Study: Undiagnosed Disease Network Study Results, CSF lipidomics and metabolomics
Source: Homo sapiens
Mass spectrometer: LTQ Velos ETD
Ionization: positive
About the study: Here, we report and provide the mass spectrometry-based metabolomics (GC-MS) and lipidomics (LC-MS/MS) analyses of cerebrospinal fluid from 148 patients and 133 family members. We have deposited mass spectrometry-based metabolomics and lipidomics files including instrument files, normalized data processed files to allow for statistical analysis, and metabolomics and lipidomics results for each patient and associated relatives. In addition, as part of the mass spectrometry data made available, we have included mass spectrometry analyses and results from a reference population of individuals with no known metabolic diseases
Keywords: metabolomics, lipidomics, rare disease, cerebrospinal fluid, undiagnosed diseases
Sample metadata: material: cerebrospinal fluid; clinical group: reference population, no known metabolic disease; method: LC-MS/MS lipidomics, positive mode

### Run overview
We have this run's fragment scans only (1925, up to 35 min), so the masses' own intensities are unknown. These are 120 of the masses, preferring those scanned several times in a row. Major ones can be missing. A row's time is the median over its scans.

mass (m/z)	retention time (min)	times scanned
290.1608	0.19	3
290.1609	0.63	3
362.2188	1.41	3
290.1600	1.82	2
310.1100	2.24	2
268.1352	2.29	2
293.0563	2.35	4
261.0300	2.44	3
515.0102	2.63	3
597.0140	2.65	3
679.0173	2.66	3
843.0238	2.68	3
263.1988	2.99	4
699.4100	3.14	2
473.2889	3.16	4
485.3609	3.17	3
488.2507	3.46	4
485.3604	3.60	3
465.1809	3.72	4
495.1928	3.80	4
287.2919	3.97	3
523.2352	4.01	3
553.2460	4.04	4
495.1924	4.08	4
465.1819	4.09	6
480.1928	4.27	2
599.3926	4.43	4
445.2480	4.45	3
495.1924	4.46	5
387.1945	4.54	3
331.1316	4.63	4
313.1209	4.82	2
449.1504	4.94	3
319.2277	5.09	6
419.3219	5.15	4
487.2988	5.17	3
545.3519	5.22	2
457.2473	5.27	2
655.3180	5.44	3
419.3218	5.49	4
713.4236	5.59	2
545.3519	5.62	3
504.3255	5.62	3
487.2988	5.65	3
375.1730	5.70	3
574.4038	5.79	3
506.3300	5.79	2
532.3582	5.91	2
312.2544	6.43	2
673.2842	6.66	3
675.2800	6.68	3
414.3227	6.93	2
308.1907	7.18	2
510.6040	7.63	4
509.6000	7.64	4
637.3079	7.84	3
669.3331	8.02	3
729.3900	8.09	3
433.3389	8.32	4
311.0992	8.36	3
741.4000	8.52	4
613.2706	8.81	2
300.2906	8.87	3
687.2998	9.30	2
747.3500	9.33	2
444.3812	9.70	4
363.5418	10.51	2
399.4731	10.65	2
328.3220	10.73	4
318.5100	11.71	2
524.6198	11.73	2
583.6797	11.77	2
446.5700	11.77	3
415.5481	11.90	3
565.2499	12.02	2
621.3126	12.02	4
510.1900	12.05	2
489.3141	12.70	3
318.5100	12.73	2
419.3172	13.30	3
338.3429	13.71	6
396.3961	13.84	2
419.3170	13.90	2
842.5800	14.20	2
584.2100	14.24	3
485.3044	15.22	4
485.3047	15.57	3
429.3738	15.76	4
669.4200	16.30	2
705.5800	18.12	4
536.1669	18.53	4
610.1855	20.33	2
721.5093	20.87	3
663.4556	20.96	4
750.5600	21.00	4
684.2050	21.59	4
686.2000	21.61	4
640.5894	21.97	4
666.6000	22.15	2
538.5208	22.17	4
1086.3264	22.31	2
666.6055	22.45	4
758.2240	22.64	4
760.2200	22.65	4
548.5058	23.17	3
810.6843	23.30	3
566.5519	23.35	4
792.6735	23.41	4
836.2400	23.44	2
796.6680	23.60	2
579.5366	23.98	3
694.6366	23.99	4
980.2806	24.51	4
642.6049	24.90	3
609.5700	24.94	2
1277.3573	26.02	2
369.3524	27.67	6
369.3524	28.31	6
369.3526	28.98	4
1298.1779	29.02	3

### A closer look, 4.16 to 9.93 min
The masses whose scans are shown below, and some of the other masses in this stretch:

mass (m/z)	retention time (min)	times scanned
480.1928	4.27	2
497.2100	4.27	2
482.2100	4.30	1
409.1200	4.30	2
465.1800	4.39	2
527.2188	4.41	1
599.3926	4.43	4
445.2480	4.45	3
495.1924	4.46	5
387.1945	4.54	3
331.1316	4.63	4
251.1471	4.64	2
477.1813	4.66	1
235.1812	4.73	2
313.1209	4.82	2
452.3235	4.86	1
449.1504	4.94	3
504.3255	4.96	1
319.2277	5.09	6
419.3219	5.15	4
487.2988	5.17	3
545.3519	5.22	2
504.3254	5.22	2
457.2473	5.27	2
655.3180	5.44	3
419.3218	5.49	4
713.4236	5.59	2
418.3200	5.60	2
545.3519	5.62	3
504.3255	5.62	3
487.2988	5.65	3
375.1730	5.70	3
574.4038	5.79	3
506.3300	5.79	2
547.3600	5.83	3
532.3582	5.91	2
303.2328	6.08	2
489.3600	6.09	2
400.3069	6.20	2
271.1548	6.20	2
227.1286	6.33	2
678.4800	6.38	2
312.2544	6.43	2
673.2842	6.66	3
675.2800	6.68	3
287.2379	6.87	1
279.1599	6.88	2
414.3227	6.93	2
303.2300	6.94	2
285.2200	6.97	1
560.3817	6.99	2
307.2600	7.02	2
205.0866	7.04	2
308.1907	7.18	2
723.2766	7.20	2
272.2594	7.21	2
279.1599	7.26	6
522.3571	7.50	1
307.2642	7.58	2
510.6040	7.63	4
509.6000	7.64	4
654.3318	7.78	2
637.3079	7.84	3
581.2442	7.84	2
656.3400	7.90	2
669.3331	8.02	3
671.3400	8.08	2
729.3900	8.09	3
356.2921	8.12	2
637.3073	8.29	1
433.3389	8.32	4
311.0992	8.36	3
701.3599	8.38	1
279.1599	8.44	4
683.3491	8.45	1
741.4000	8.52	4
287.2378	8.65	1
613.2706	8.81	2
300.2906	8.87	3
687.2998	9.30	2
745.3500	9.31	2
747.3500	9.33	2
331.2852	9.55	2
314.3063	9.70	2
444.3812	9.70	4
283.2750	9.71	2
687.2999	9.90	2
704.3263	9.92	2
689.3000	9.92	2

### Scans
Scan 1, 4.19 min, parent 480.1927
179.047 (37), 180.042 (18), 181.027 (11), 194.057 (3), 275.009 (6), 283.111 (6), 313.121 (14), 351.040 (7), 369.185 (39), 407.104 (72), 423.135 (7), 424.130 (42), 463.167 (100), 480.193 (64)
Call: Tentative formulas, best first: C29H26N3O4+, score 0.52. Assuming C29H26N3O4+: fragments: 463.167 C29H23N2O4+, 424.130 C25H18N3O4+, 423.135 C26H19N2O4+, 407.104 C25H15N2O4+, 369.185 C26H25O2+, 283.111 C21H15O+. Mass differences fit NH3 to 463.167, C4H8 to 424.130.

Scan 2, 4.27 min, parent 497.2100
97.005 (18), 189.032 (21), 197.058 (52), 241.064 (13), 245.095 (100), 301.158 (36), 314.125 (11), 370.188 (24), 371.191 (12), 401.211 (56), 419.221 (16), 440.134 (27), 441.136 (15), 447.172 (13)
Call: Ion formula probably C21H39O9P2+. (p = 0.51).
Assigned peaks: 447.172 C20H33O7P2+; 401.211 C20H34O6P+; 301.158 C15H26O4P+; 189.032 C7H10O4P+; 97.005 CH6O3P+

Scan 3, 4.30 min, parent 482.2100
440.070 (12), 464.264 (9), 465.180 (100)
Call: Tentative formulas, best first: C23H30F2N3O6+, score 0.15; C29H28N3O4+, score 0.15.

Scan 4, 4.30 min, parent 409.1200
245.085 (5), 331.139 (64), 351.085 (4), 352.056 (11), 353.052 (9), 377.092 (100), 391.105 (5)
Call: Reads as metal adduct ion. This scan alone may not settle the call. (p = 0.79)

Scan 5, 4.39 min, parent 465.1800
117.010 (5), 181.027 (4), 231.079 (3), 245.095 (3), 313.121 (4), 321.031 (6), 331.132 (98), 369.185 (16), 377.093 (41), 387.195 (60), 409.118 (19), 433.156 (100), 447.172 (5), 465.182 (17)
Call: Tentative formulas, best first: C21H29N4O6S+, score 0.16. Mass differences fit CH4O to 433.156, C4H8 to 409.118.

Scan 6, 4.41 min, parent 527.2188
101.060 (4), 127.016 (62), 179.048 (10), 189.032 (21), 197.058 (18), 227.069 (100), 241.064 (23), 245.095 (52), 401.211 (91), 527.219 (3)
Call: Likely formula C22H40O10P2 ([M+H]+, ion C22H41O10P2+). (p = 0.81).
Assigned peaks: 527.219 precursor; 401.211 C20H34O6P+; 197.058 C6H14O5P+; 189.032 C7H10O4P+; 179.048 C6H12O4P+; 127.016 C2H8O4P+; 101.060 C5H9O2+
Possible structures for C22H40O10P2 [M+H]+ (probability): COP(=O)(OC)OCC(CO)(CO)COP(=O)(OC)Oc1ccc(C(C)(C)C)cc1C(C)(C)C (in silico), p=0.14; something else, p=0.86

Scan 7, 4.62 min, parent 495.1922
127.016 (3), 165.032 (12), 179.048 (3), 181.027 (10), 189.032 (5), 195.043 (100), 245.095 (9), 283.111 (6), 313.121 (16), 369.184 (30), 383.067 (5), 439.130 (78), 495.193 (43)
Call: Tentative formulas, best first: C21H37O9P2+, score 0.27. Mass differences fit C4H8 to 439.130.

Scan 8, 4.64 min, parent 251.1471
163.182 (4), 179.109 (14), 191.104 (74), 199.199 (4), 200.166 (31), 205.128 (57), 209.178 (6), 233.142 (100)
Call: Ion formula probably C15H23OS+. This scan alone may not settle the call. Much of the strong signal is not assigned to this ion.

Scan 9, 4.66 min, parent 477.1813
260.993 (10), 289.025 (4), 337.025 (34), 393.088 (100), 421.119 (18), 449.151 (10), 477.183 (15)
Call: Tentative formulas, best first: C18H29N4O11+, score 0.09. Mass differences fit C2H4 to 449.151, C4H8 to 421.119.

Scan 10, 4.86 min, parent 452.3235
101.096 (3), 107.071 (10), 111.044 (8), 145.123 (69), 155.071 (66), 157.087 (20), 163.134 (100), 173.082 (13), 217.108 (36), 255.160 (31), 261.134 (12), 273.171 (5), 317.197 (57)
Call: Likely Bis[2-(2-butoxyethoxy)ethyl] hexandioate, CCCCOCCOCCOC(=O)CCCCC(=O)OCCOCCOCCCC (C22H42O8, [M+NH4]+). (p = 0.72).
Assigned peaks: 217.108 C10H17O5+; 173.082 C8H13O4+; 163.134 C8H19O3+ (piece *OCCOCCOCCCC); 157.087 C8H13O3+; 155.071 C8H11O3+; 145.123 C8H17O2+ (piece *CCOCCOCCCC); 111.044 C6H7O2+; 107.071 C4H11O3+
Possible structures for C22H42O8 [M+NH4]+ (probability): Bis[2-(2-butoxyethoxy)ethyl] hexandioate, CCCCOCCOCCOC(=O)CCCCC(=O)OCCOCCOCCCC, p=0.72; bis[2-[2-(2-methylpropoxy)ethoxy]ethyl] hexanedioate, CC(C)COCCOCCOC(=O)CCCCC(=O)OCCOCCOCC(C)C, p=0.07; bis[2-(2-butoxyethoxy)ethyl] 3-methylpentanedioate, CCCCOCCOCCOC(=O)CC(C)CC(=O)OCCOCCOCCCC, p=0.03; something else, p=0.18

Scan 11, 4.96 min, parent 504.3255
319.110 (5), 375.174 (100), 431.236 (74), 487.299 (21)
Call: Ion formula probably C29H47NO4P+. (p = 0.59).
Assigned peaks: 487.299 C29H44O4P+; 431.236 C25H36O4P+; 375.174 C21H28O4P+; 319.110 C17H20O4P+
Possible structures for C29H43O4P [M+NH4]+ (probability): CC(C)(C)c1cc2c(c(C(C)(C)C)c1)OP(=O)(O)Oc1c(cc(C(C)(C)C)cc1C(C)(C)C)C2, p=0.47; something else, p=0.53

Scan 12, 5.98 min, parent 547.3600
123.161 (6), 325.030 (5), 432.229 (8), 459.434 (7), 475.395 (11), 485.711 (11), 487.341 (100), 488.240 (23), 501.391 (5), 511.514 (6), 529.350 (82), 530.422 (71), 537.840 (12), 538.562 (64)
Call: Ion formula probably C30H52NaO7+.

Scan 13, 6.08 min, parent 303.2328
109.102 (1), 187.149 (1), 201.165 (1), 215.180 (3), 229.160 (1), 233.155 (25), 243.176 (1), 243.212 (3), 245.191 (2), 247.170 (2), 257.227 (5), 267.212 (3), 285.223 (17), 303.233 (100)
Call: The ion is C20H31O2+. (p = 1.00).
Assigned peaks: 303.233 precursor; 285.223 C20H29O+; 267.212 C20H27+; 257.227 C19H29+; 247.170 C16H23O2+; 245.191 C17H25O+; 243.212 C18H27+; 243.176 C17H23O+; 233.155 C15H21O2+; 229.160 C16H21O+; 215.180 C16H23+; 201.165 C15H21+; 187.149 C14H19+; 109.102 C8H13+

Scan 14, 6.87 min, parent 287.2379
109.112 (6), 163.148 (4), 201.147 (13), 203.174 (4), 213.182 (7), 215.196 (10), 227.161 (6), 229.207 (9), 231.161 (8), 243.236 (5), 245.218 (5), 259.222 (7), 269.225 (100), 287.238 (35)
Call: Likely formula C20H30O ([M+H]+, ion C20H31O+). (p = 0.76).
Assigned peaks: 287.238 precursor; 269.225 C20H29+

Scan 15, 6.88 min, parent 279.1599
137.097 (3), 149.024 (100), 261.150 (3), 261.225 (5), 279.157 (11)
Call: [M+H]+ of C16H22O4; a weak lead is Dibutyl phthalate, CCCCOC(=O)c1ccccc1C(=O)OCCCC or something close to it. (p = 0.50). Likely class: Benzene and substituted derivatives.
Assigned peaks: 279.157 precursor; 149.024 C8H5O3+

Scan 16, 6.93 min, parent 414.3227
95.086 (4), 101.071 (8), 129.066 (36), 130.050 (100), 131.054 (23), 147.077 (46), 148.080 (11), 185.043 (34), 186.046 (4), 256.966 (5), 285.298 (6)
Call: [M+H]+ of C23H43NO5; a weak lead is Glu-C18:0, CCCCCCCCCCCCCCCCCC(=O)NC(CCC(=O)O)C(=O)O or something close to it.

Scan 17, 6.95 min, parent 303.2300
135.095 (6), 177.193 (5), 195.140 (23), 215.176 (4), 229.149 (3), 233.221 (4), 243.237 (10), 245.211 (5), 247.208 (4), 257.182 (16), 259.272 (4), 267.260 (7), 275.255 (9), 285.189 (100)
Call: Ion formula probably C20H31O2+. This scan alone may not settle the call. Much of the strong signal is not assigned to this ion.

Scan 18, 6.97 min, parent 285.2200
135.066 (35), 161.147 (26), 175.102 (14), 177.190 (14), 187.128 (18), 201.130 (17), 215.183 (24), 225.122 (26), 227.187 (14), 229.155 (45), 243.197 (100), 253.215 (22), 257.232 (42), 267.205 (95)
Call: Ion formula probably C20H29O+. Another ion of the same compound would help confirm this. Much of the strong signal is not assigned to this ion.

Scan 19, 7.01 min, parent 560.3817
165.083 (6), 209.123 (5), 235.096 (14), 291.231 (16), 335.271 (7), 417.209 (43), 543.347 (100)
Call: Ion formula probably C29H54NO9+. This scan alone may not settle the call. Much of the strong signal is not assigned to this ion.

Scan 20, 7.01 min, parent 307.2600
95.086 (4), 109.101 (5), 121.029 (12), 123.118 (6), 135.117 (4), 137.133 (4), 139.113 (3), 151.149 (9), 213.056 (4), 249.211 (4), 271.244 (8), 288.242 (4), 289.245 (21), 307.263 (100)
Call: By mass alone: 95.086 C7H11+.

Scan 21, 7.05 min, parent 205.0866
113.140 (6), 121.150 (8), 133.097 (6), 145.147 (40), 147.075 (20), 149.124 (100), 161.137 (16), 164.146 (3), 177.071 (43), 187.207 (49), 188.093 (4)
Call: Ion formula probably C12H13O3+. This scan alone may not settle the call. Much of the strong signal is not assigned to this ion.

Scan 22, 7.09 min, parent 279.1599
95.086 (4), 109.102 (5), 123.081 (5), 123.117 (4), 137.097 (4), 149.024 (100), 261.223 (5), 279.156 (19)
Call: [M+H]+ of C16H22O4; a weak lead is Dibutyl phthalate, CCCCOC(=O)c1ccccc1C(=O)OCCCC or something close to it. (p = 0.50). Likely class: Benzene and substituted derivatives.
Assigned peaks: 279.156 precursor; 149.024 C8H5O3+; 123.117 C9H15+; 123.081 C8H11O+; 109.102 C8H13+; 95.086 C7H11+

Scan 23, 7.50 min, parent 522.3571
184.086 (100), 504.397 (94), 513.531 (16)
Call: Ion formula probably C26H53NO7P+. This scan alone may not settle the call. Much of the strong signal is not assigned to this ion.

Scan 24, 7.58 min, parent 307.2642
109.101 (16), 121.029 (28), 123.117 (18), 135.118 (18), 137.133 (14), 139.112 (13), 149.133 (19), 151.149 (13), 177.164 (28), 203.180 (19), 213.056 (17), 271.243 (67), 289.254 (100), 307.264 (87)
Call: Likely formula C20H34O2 ([M+H]+, ion C20H35O2+). (p = 0.94).
Assigned peaks: 307.264 precursor; 289.254 C20H33O+; 271.243 C20H31+; 203.180 C15H23+; 177.164 C13H21+; 151.149 C11H19+; 149.133 C11H17+; 139.112 C9H15O+; 137.133 C10H17+; 135.118 C10H15+; 123.117 C9H15+; 109.101 C8H13+

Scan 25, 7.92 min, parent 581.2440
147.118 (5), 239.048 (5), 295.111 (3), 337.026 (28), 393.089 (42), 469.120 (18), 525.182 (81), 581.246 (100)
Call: Tentative formulas, best first: C25H41O15+, score 0.60. If right, neutral C25H40O15, [M+H]+. Assuming C25H41O15+: assigned product ions: 525.182 C21H33O15+, 469.120 C17H25O15+, 393.089 C11H21O15+, 147.118 C11H15+. Mass differences fit C4H8 to 525.182.

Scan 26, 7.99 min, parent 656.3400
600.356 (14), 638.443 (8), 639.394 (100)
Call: Ion formula probably C33H54NO8P2+. What was isolated is the M+2 isotope of that ion.

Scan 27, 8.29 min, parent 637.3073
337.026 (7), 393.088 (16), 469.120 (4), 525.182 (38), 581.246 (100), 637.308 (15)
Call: Tentative formulas, best first: C29H49O15+, score 0.49. Mass differences fit C4H8 to 581.246.

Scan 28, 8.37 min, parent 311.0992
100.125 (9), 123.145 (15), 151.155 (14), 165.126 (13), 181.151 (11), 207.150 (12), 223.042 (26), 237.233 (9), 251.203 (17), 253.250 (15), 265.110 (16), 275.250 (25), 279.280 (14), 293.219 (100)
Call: Reads as siloxane background ion. This scan alone may not settle the call. (p = 0.93)

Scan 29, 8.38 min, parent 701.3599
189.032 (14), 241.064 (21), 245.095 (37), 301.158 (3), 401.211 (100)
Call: Ion formula probably C35H59O10P2+. (p = 0.75).
Assigned peaks: 401.211 C20H34O6P+; 189.032 C7H10O4P+

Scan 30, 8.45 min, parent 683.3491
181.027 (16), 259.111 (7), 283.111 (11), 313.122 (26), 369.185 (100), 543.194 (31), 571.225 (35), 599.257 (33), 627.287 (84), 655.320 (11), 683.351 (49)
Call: Ion formula probably C35H57O9P2+. Another ion of the same compound would help confirm this. (p = 0.69).
Assigned peaks: 683.351 precursor; 655.320 C33H53O9P2+; 627.287 C31H49O9P2+; 599.257 C29H45O9P2+; 571.225 C27H41O9P2+; 543.194 C25H37O9P2+; 181.027 C5H10O5P+

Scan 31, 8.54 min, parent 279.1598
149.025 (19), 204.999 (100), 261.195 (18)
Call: The ion is C16H23O4+. This scan alone may not settle the call. Much of the strong signal is not assigned to this ion.

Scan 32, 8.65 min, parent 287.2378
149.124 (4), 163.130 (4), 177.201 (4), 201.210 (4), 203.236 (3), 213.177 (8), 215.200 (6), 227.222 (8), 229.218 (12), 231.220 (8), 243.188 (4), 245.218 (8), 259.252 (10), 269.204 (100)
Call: Ion formula probably C20H31O+. This scan alone may not settle the call.

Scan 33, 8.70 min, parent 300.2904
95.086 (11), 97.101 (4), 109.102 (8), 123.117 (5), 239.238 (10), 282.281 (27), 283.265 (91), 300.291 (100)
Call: Likely Palmitoylethanolamide, CCCCCCCCCCCCCCCC(=O)NCCO or a close isomer (C18H37NO2, [M+H]+). (p = 0.75). Likely class: Organonitrogen compounds.
Assigned peaks: 300.291 precursor; 283.265 C18H35O2+; 282.281 C18H36NO+; 239.238 C16H31O+; 123.117 C9H15+; 109.102 C8H13+; 95.086 C7H11+

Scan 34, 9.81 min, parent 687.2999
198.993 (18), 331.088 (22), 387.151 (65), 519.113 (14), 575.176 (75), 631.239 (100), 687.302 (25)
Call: Tentative formulas, best first: C29H52O16P+, score 0.26. Mass differences fit C4H8 to 631.239.

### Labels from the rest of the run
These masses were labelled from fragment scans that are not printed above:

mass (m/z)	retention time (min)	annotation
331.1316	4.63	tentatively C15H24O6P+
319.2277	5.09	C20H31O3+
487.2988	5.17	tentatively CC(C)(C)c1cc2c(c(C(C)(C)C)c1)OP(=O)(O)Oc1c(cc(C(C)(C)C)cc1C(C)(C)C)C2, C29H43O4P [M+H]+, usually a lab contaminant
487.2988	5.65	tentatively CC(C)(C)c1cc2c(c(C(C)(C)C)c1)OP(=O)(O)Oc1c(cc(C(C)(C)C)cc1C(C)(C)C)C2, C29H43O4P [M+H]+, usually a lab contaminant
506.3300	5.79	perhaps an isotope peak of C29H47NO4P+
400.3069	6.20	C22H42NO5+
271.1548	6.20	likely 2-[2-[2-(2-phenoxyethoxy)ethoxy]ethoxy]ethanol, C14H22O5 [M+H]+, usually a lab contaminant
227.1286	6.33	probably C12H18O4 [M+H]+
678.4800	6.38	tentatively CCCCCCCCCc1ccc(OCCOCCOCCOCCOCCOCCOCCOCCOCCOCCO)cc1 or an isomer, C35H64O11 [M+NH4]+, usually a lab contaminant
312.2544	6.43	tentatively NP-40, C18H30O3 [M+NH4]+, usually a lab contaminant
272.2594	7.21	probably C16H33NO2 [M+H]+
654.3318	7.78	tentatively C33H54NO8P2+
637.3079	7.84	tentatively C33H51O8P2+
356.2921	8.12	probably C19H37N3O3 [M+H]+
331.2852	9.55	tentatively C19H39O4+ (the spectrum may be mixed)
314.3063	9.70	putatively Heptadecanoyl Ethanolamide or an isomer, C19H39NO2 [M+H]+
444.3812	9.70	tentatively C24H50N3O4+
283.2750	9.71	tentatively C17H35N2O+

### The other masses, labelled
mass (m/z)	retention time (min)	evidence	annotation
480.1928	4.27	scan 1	unknown
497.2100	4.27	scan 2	tentatively C21H39O9P2+
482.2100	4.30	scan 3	unknown
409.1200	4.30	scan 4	probably a metal adduct ion
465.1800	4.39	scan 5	unknown
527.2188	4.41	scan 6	probably C22H40O10P2 [M+H]+
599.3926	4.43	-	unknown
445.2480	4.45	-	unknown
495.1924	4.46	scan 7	unknown
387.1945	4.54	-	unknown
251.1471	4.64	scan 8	tentatively C15H23OS+ (the spectrum may be mixed)
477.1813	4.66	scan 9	unknown
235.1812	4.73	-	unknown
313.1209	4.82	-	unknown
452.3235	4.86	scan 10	likely Bis[2-(2-butoxyethoxy)ethyl] hexandioate, C22H42O8 [M+NH4]+, usually a lab contaminant
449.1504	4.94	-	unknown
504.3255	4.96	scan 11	tentatively C29H47NO4P+
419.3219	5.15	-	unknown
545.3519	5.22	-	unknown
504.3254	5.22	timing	probably [M+NH4]+ of the molecule that gives 487.2988 (C29H43O4P), usually a lab contaminant
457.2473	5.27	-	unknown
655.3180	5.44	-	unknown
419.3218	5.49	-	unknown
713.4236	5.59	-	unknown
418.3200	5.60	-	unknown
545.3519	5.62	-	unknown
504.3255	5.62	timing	probably [M+NH4]+ of the molecule that gives 487.2988 (C29H43O4P), usually a lab contaminant
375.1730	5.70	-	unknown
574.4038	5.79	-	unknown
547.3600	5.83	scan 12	tentatively C30H52NaO7+
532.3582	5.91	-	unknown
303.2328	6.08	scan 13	C20H31O2+
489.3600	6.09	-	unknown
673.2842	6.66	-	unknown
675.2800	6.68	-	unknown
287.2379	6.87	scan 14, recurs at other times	probably C20H30O [M+H]+ (perhaps background, or a peak's tail)
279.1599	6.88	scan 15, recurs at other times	tentatively Dibutyl phthalate or an isomer, C16H22O4 [M+H]+, usually a lab contaminant (perhaps background, or a peak's tail)
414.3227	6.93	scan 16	tentatively Glu-C18:0 or an isomer, C23H43NO5 [M+H]+, though it lies in a PEG-type series
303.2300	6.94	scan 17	tentatively C20H31O2+ (the spectrum may be mixed)
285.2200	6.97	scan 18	tentatively C20H29O+ (the spectrum may be mixed)
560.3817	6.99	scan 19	tentatively C29H54NO9+ (the spectrum may be mixed)
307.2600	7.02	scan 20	unknown
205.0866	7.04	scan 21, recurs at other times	tentatively C12H13O3+ (the spectrum may be mixed) (perhaps background, or a peak's tail)
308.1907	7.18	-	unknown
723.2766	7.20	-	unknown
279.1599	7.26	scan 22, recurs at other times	tentatively Dibutyl phthalate or an isomer, C16H22O4 [M+H]+, usually a lab contaminant (perhaps background, or a peak's tail)
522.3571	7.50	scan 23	tentatively C26H53NO7P+ (the spectrum may be mixed)
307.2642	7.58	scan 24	probably C20H34O2 [M+H]+
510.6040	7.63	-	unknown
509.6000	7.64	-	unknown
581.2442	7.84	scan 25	unknown
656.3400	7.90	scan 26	perhaps an isotope peak of C33H54NO8P2+
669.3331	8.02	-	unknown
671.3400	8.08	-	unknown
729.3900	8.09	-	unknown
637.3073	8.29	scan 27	unknown
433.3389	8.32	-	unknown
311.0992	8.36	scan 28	probably a siloxane background ion
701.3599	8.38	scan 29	tentatively C35H59O10P2+
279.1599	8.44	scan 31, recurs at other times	probably C16H23O4+ (the spectrum may be mixed) (perhaps background, or a peak's tail)
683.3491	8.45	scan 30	tentatively C35H57O9P2+
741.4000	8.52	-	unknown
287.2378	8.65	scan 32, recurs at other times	tentatively C20H31O+ (perhaps background, or a peak's tail)
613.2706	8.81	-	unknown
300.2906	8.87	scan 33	likely Palmitoylethanolamide or an isomer, C18H37NO2 [M+H]+
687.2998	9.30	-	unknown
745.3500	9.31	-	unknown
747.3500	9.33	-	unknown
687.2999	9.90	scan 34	unknown
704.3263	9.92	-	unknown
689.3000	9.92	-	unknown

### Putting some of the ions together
- At 5.17 min, 2 masses probably come from one molecule, tentatively CC(C)(C)c1cc2c(c(C(C)(C)C)c1)OP(=O)(O)Oc1c(cc(C(C)(C)C)cc1C(C)(C)C)C2 (C29H43O4P), usually a lab contaminant: 487.2988 [M+H]+ and 504.3254 [M+NH4]+.
- At 5.65 min, 2 masses probably come from one molecule, tentatively CC(C)(C)c1cc2c(c(C(C)(C)C)c1)OP(=O)(O)Oc1c(cc(C(C)(C)C)cc1C(C)(C)C)C2 (C29H43O4P), usually a lab contaminant: 487.2988 [M+H]+ and 504.3255 [M+NH4]+.